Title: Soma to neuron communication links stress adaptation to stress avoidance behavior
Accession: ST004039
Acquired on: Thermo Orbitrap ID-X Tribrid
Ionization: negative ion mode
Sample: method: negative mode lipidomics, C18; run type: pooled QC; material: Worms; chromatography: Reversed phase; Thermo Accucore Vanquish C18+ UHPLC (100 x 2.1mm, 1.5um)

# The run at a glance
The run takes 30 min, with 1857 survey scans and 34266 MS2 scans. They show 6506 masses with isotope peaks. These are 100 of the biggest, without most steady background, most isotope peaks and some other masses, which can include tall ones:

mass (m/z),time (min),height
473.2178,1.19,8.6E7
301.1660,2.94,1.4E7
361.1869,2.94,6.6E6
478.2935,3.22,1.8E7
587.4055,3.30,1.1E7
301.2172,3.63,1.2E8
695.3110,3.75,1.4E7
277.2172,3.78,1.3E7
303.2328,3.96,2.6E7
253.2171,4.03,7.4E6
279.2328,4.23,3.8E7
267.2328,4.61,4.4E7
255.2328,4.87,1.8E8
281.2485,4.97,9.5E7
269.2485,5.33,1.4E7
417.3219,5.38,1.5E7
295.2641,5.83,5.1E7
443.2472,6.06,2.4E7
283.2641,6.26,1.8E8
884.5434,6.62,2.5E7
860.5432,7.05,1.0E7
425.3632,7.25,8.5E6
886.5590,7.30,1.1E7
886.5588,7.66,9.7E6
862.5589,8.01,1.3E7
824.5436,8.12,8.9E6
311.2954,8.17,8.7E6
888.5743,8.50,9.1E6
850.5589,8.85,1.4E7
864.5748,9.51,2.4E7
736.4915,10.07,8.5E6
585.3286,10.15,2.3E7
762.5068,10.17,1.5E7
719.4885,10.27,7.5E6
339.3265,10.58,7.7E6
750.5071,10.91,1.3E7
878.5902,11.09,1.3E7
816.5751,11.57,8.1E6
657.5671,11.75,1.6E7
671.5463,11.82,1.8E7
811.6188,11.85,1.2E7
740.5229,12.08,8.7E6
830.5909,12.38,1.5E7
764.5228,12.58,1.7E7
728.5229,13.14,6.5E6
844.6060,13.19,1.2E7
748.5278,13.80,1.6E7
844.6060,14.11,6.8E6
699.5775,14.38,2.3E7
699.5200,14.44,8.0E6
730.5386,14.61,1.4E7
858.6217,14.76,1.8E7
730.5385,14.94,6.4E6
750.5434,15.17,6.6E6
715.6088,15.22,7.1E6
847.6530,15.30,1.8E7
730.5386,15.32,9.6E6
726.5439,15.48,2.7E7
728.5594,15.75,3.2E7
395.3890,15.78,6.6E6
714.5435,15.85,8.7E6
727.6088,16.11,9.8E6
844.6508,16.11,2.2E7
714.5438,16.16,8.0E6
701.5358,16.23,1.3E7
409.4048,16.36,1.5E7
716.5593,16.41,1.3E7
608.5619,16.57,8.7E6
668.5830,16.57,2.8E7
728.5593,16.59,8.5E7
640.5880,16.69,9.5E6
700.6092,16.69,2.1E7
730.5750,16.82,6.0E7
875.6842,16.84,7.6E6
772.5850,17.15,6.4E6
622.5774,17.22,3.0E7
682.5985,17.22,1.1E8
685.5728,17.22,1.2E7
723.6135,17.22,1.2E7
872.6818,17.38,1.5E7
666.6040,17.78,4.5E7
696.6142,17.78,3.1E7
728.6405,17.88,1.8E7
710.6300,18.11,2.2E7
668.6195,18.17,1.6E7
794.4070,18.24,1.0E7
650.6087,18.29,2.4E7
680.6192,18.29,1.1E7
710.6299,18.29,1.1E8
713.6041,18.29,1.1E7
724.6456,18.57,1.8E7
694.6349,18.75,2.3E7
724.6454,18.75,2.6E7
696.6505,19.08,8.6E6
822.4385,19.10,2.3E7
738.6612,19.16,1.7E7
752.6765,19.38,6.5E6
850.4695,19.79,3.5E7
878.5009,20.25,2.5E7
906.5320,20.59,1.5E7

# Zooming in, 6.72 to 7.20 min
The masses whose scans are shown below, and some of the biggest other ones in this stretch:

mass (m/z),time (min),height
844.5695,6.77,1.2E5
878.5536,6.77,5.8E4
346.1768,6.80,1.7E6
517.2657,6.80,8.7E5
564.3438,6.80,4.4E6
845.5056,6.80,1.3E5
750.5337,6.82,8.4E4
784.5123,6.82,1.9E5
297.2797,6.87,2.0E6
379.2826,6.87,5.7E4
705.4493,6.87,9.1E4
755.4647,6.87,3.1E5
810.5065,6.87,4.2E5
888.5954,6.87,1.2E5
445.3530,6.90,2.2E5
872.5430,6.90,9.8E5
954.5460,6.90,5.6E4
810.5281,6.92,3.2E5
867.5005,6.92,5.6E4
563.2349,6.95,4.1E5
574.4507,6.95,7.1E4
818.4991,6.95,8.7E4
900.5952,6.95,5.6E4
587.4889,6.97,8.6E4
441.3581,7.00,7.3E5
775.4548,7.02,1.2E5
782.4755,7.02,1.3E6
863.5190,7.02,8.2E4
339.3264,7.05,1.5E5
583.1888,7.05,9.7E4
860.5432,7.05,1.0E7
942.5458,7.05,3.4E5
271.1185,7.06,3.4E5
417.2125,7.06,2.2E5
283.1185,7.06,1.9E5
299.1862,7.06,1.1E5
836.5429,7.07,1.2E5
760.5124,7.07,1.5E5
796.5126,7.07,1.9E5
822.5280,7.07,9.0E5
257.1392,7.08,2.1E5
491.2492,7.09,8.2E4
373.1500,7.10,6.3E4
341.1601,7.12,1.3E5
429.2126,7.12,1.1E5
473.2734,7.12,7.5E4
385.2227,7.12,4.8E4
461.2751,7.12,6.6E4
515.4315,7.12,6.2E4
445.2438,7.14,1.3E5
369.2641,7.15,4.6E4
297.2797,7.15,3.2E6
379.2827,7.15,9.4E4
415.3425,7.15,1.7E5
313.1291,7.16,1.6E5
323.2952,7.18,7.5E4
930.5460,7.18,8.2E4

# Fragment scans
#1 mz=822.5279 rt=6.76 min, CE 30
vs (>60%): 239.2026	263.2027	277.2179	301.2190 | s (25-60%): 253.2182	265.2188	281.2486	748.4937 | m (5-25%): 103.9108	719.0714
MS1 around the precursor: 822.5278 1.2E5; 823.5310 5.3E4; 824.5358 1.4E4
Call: The fragments point to phosphatidylcholine: PC 17:3_18:3, C43H74NO8P, [M+CH3COO]-.
Peak formulas, by exact mass: 277.2179 = C18H29O2- | 281.2486 = C18H33O2- | 748.4937 = C42H71NO8P-

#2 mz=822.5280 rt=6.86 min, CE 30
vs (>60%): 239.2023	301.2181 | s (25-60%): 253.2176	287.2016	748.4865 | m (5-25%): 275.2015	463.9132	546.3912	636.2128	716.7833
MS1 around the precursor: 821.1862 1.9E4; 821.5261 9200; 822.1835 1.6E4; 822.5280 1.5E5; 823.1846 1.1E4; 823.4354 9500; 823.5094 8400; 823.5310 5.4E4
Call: Likely formula C44H76NO8P ([M+HCOO]-, ion C45H77NO10P-). Confidence 0.94. Likely class: Glycerophospholipids.
Peak formulas, by exact mass: 239.2023 = C15H27O2- | 253.2176 = C16H29O2- | 275.2015 = C18H27O2- | 287.2016 = C19H27O2- | 301.2181 = C20H29O2- | 546.3912 = C29H57NO6P-

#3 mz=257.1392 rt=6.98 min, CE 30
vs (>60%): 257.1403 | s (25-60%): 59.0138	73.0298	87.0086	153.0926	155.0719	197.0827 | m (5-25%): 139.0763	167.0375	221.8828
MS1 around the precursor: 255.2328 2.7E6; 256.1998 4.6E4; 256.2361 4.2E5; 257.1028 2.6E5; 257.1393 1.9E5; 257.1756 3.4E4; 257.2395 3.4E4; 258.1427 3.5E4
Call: Ion formula probably C13H21O5-. Confidence 0.80. The spectrum may be mixed.
Peak formulas, by exact mass: 59.0138 = C2H3O2- | 73.0298 = C3H5O2- | 87.0086 = C3H3O3- | 139.0763 = C8H11O2- | 153.0926 = C9H13O2- | 155.0719 = C8H11O3- | 197.0827 = C10H13O4- | 257.1403 = C13H21O5- precursor

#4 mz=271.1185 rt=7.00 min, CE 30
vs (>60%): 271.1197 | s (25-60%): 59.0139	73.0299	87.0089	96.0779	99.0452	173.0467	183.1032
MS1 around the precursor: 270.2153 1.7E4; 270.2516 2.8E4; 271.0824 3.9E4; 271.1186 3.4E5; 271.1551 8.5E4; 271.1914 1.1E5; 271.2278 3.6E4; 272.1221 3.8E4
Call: The ion is C13H19O6-. A better scan would help confirm this. Confidence 0.97.
Peak formulas, by exact mass: 59.0139 = C2H3O2- | 73.0299 = C3H5O2- | 87.0089 = C3H3O3- | 99.0452 = C5H7O2- | 183.1032 = C10H15O3- | 271.1197 = C13H19O6- precursor

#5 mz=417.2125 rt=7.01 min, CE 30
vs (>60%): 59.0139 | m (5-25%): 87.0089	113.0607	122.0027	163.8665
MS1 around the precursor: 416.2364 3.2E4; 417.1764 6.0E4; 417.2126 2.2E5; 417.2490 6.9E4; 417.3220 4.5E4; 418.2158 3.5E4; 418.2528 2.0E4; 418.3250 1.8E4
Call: Ion formula probably C20H33O9-. Confidence 0.76.
Peak formulas, by exact mass: 59.0139 = C2H3O2- | 87.0089 = C3H3O3- | 113.0607 = C6H9O2-

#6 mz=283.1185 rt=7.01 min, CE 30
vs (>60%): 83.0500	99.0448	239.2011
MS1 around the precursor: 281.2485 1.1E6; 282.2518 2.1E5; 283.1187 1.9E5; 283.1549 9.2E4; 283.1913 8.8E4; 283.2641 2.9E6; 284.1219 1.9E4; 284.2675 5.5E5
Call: Ion formula probably C14H19O6-. A better scan would help confirm this. Confidence 0.83. The spectrum may be mixed.
Peak formulas, by exact mass: 83.0500 = C5H7O- | 99.0448 = C5H7O2-

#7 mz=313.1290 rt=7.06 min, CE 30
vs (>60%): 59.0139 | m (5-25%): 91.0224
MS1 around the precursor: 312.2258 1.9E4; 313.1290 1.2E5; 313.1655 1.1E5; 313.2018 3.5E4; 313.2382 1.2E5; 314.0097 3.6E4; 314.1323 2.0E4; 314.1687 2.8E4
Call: The ion is C15H21O7-. This ion alone may not settle the call. Confidence 0.97.
Peak formulas, by exact mass: 59.0139 = C2H3O2-

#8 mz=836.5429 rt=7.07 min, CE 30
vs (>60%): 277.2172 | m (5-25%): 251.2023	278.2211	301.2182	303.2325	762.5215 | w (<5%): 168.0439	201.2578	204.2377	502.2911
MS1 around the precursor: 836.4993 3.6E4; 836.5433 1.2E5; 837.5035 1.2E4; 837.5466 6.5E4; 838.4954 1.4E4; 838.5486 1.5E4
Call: Likely formula C44H76NO8P ([M+CH3COO]-, ion C46H79NO10P-). Confidence 0.94.
Peak formulas, by exact mass: 168.0439 = C4H11NO4P- | 251.2023 = C16H27O2- | 277.2172 = C18H29O2- | 301.2182 = C20H29O2- | 303.2325 = C20H31O2- | 762.5215 = C44H75O8P-•

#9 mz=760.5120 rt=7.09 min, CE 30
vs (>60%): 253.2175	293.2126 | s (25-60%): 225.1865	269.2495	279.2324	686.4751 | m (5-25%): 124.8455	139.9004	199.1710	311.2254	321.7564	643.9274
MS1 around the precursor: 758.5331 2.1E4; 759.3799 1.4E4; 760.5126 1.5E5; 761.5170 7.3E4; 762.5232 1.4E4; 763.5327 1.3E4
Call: Level 3: PC 30:2 | C38H72NO8P | [M+CH3COO]-.
Peak formulas, by exact mass: 199.1710 = C12H23O2- | 225.1865 = C14H25O2- | 253.2175 = C16H29O2- | 269.2495 = C17H33O2- | 279.2324 = C18H31O2- | 293.2126 = C18H29O3- | 311.2254 = C21H29NO-• | 686.4751 = C37H69NO8P-

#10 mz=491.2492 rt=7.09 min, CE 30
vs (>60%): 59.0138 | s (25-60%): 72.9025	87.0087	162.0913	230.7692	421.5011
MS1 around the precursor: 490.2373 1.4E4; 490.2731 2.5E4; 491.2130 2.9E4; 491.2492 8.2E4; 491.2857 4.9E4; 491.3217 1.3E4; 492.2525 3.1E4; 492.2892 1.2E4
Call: The ion is C23H39O11-. This ion alone may not settle the call. The spectrum may be mixed.

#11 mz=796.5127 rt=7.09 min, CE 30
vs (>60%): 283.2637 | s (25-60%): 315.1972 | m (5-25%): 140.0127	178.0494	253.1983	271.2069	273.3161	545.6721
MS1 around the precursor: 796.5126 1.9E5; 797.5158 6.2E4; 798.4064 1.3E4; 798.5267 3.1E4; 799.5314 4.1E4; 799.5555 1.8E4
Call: Likely formula C43H76NO10P ([M-H]-, ion C43H75NO10P-). Confidence 0.95.
Peak formulas, by exact mass: 140.0127 = C2H7NO4P- | 271.2069 = C19H27O- | 283.2637 = C18H35O2- | 315.1972 = C20H27O3-

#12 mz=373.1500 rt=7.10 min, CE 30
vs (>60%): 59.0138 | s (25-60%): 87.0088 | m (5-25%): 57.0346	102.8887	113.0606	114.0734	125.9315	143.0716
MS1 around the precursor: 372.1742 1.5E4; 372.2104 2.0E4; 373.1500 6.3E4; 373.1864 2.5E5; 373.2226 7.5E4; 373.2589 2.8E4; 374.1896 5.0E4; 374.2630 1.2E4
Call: The ion is C17H25O9-. A better scan would help confirm this. Confidence 0.95. The spectrum may be mixed.
Peak formulas, by exact mass: 57.0346 = C3H5O- | 59.0138 = C2H3O2- | 87.0088 = C3H3O3- | 113.0606 = C6H9O2- | 143.0716 = C7H11O3-

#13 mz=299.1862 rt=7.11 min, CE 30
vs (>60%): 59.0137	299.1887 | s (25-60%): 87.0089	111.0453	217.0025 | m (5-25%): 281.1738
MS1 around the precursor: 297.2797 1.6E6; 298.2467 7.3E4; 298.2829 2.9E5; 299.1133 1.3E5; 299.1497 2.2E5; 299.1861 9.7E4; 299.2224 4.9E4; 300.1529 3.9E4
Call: Ion formula probably C16H27O5-. Confidence 0.90. The spectrum may be mixed.
Peak formulas, by exact mass: 59.0137 = C2H3O2- | 87.0089 = C3H3O3- | 111.0453 = C6H7O2- | 299.1887 = C16H27O5- precursor

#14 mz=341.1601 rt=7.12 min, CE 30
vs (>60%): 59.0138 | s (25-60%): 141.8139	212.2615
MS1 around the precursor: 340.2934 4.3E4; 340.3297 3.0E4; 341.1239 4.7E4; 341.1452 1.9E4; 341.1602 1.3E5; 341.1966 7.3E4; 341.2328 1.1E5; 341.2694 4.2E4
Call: The ion is C17H25O7-. A better scan would help confirm this. The spectrum may be mixed.

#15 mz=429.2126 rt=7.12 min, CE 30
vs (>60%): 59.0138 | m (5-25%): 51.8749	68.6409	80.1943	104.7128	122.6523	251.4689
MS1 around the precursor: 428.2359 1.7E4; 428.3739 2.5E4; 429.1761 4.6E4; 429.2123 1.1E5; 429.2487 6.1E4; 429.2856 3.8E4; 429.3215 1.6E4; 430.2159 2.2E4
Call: Ion formula probably C21H33O9-. A better scan would help confirm this. The spectrum may be mixed.

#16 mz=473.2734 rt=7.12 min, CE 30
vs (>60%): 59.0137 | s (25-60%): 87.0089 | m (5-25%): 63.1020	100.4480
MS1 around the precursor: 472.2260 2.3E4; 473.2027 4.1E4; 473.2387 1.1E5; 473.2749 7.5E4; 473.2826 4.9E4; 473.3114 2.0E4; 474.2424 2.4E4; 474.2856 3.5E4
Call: Ion formula probably C24H41O9-. This ion alone may not settle the call. Confidence 0.55. The spectrum may be mixed.
Peak formulas, by exact mass: 59.0137 = C2H3O2- | 87.0089 = C3H3O3-

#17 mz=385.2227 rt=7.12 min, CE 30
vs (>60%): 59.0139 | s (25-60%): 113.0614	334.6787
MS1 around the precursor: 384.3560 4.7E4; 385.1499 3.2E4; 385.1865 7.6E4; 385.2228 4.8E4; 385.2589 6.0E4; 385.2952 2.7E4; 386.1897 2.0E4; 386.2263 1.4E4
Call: Ion formula probably C20H33O7-. Confidence 0.88. The spectrum may be mixed.
Peak formulas, by exact mass: 59.0139 = C2H3O2- | 113.0614 = C6H9O2-

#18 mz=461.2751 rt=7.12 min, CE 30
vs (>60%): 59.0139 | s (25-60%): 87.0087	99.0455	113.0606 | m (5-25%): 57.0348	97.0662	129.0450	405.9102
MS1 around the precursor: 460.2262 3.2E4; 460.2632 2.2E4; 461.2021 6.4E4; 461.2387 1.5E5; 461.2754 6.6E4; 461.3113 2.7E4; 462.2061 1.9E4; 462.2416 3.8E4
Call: Tentative formulas, best first: C23H41O9-, score 0.92. If C23H41O9-: assigned ions: 113.0606 C6H9O2-, 99.0455 C5H7O2-, 97.0662 C6H9O-, 87.0087 C3H3O3-, 59.0139 C2H3O2-, 57.0348 C3H5O-. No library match. The spectrum may be mixed.

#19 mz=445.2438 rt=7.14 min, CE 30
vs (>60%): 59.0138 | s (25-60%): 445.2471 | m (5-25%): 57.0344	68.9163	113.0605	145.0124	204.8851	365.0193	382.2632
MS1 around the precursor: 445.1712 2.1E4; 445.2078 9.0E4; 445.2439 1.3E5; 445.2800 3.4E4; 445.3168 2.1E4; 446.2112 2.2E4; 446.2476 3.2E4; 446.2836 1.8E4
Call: Ion formula probably C22H37O9-. A better scan would help confirm this. Confidence 0.74. The spectrum may be mixed.
Peak formulas, by exact mass: 57.0344 = C3H5O- | 59.0138 = C2H3O2- | 113.0605 = C6H9O2- | 445.2471 = C22H37O9- precursor

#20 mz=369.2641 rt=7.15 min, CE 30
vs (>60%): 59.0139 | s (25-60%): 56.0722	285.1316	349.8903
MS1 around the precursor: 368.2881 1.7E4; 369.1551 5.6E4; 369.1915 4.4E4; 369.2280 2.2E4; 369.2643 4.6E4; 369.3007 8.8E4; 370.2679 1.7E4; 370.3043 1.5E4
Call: Ion formula probably C21H37O5-. The spectrum may be mixed.

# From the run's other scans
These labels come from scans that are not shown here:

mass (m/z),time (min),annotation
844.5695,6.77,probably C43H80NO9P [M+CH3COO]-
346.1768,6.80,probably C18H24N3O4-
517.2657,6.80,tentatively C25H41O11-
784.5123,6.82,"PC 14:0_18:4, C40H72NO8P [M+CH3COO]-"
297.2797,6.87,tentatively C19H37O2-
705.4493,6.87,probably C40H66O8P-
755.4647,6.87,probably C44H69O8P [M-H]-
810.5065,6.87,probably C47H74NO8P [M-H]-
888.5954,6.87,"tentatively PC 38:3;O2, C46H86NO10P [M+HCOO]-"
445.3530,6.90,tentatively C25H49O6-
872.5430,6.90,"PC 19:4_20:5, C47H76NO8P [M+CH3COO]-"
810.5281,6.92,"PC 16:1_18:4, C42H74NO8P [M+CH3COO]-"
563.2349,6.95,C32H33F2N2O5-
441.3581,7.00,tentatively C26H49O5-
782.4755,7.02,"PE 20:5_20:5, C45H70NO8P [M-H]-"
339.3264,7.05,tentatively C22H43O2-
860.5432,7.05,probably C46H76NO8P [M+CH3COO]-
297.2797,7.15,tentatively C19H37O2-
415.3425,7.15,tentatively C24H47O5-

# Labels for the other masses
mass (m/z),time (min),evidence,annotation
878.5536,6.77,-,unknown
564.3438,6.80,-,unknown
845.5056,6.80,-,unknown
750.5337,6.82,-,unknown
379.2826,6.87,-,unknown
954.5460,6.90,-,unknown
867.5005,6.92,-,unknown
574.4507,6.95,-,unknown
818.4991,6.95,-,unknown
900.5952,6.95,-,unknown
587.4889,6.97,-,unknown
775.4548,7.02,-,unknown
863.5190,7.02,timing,probably [M+NO3]- of the molecule that gives 860.5432 (C46H76NO8P)
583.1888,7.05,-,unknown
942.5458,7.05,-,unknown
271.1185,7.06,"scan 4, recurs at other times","probably C13H19O6- (perhaps background, or a peak's tail)"
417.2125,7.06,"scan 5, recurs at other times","tentatively C20H33O9- (perhaps background, or a peak's tail)"
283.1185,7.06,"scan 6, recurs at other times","tentatively C14H19O6- (the spectrum may be mixed) (perhaps background, or a peak's tail)"
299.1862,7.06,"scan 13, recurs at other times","tentatively C16H27O5- (the spectrum may be mixed) (perhaps background, or a peak's tail)"
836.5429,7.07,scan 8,probably C44H76NO8P [M+CH3COO]-
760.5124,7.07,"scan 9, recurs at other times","PC 30:2, C38H72NO8P [M+CH3COO]- (perhaps background, or a peak's tail)"
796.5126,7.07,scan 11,probably C43H76NO10P [M-H]-
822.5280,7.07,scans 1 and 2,"PC 17:3_18:3, C43H74NO8P [M+CH3COO]-"
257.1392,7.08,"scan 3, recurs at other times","tentatively C13H21O5- (the spectrum may be mixed) (perhaps background, or a peak's tail)"
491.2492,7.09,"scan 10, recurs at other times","probably C23H39O11- (the spectrum may be mixed) (perhaps background, or a peak's tail)"
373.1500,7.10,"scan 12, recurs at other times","probably C17H25O9- (the spectrum may be mixed) (perhaps background, or a peak's tail)"
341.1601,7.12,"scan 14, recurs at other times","probably C17H25O7- (the spectrum may be mixed) (perhaps background, or a peak's tail)"
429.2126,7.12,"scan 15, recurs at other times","tentatively C21H33O9- (the spectrum may be mixed) (perhaps background, or a peak's tail)"
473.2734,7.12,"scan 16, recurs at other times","tentatively C24H41O9- (the spectrum may be mixed) (perhaps background, or a peak's tail)"
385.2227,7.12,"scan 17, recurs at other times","tentatively C20H33O7- (the spectrum may be mixed) (perhaps background, or a peak's tail)"
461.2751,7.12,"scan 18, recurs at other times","unknown (perhaps background, or a peak's tail)"
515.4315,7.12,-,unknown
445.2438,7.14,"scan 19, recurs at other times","tentatively C22H37O9- (the spectrum may be mixed) (perhaps background, or a peak's tail)"
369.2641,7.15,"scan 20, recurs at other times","tentatively C21H37O5- (the spectrum may be mixed) (perhaps background, or a peak's tail)"
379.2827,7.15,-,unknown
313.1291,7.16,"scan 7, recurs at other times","probably C15H21O7- (perhaps background, or a peak's tail)"
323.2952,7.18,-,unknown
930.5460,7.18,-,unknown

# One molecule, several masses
- At 7.05 min, 2 masses probably come from one molecule, C46H76NO8P: 860.5432 [M+CH3COO]- and 863.5190 [M+NO3]-.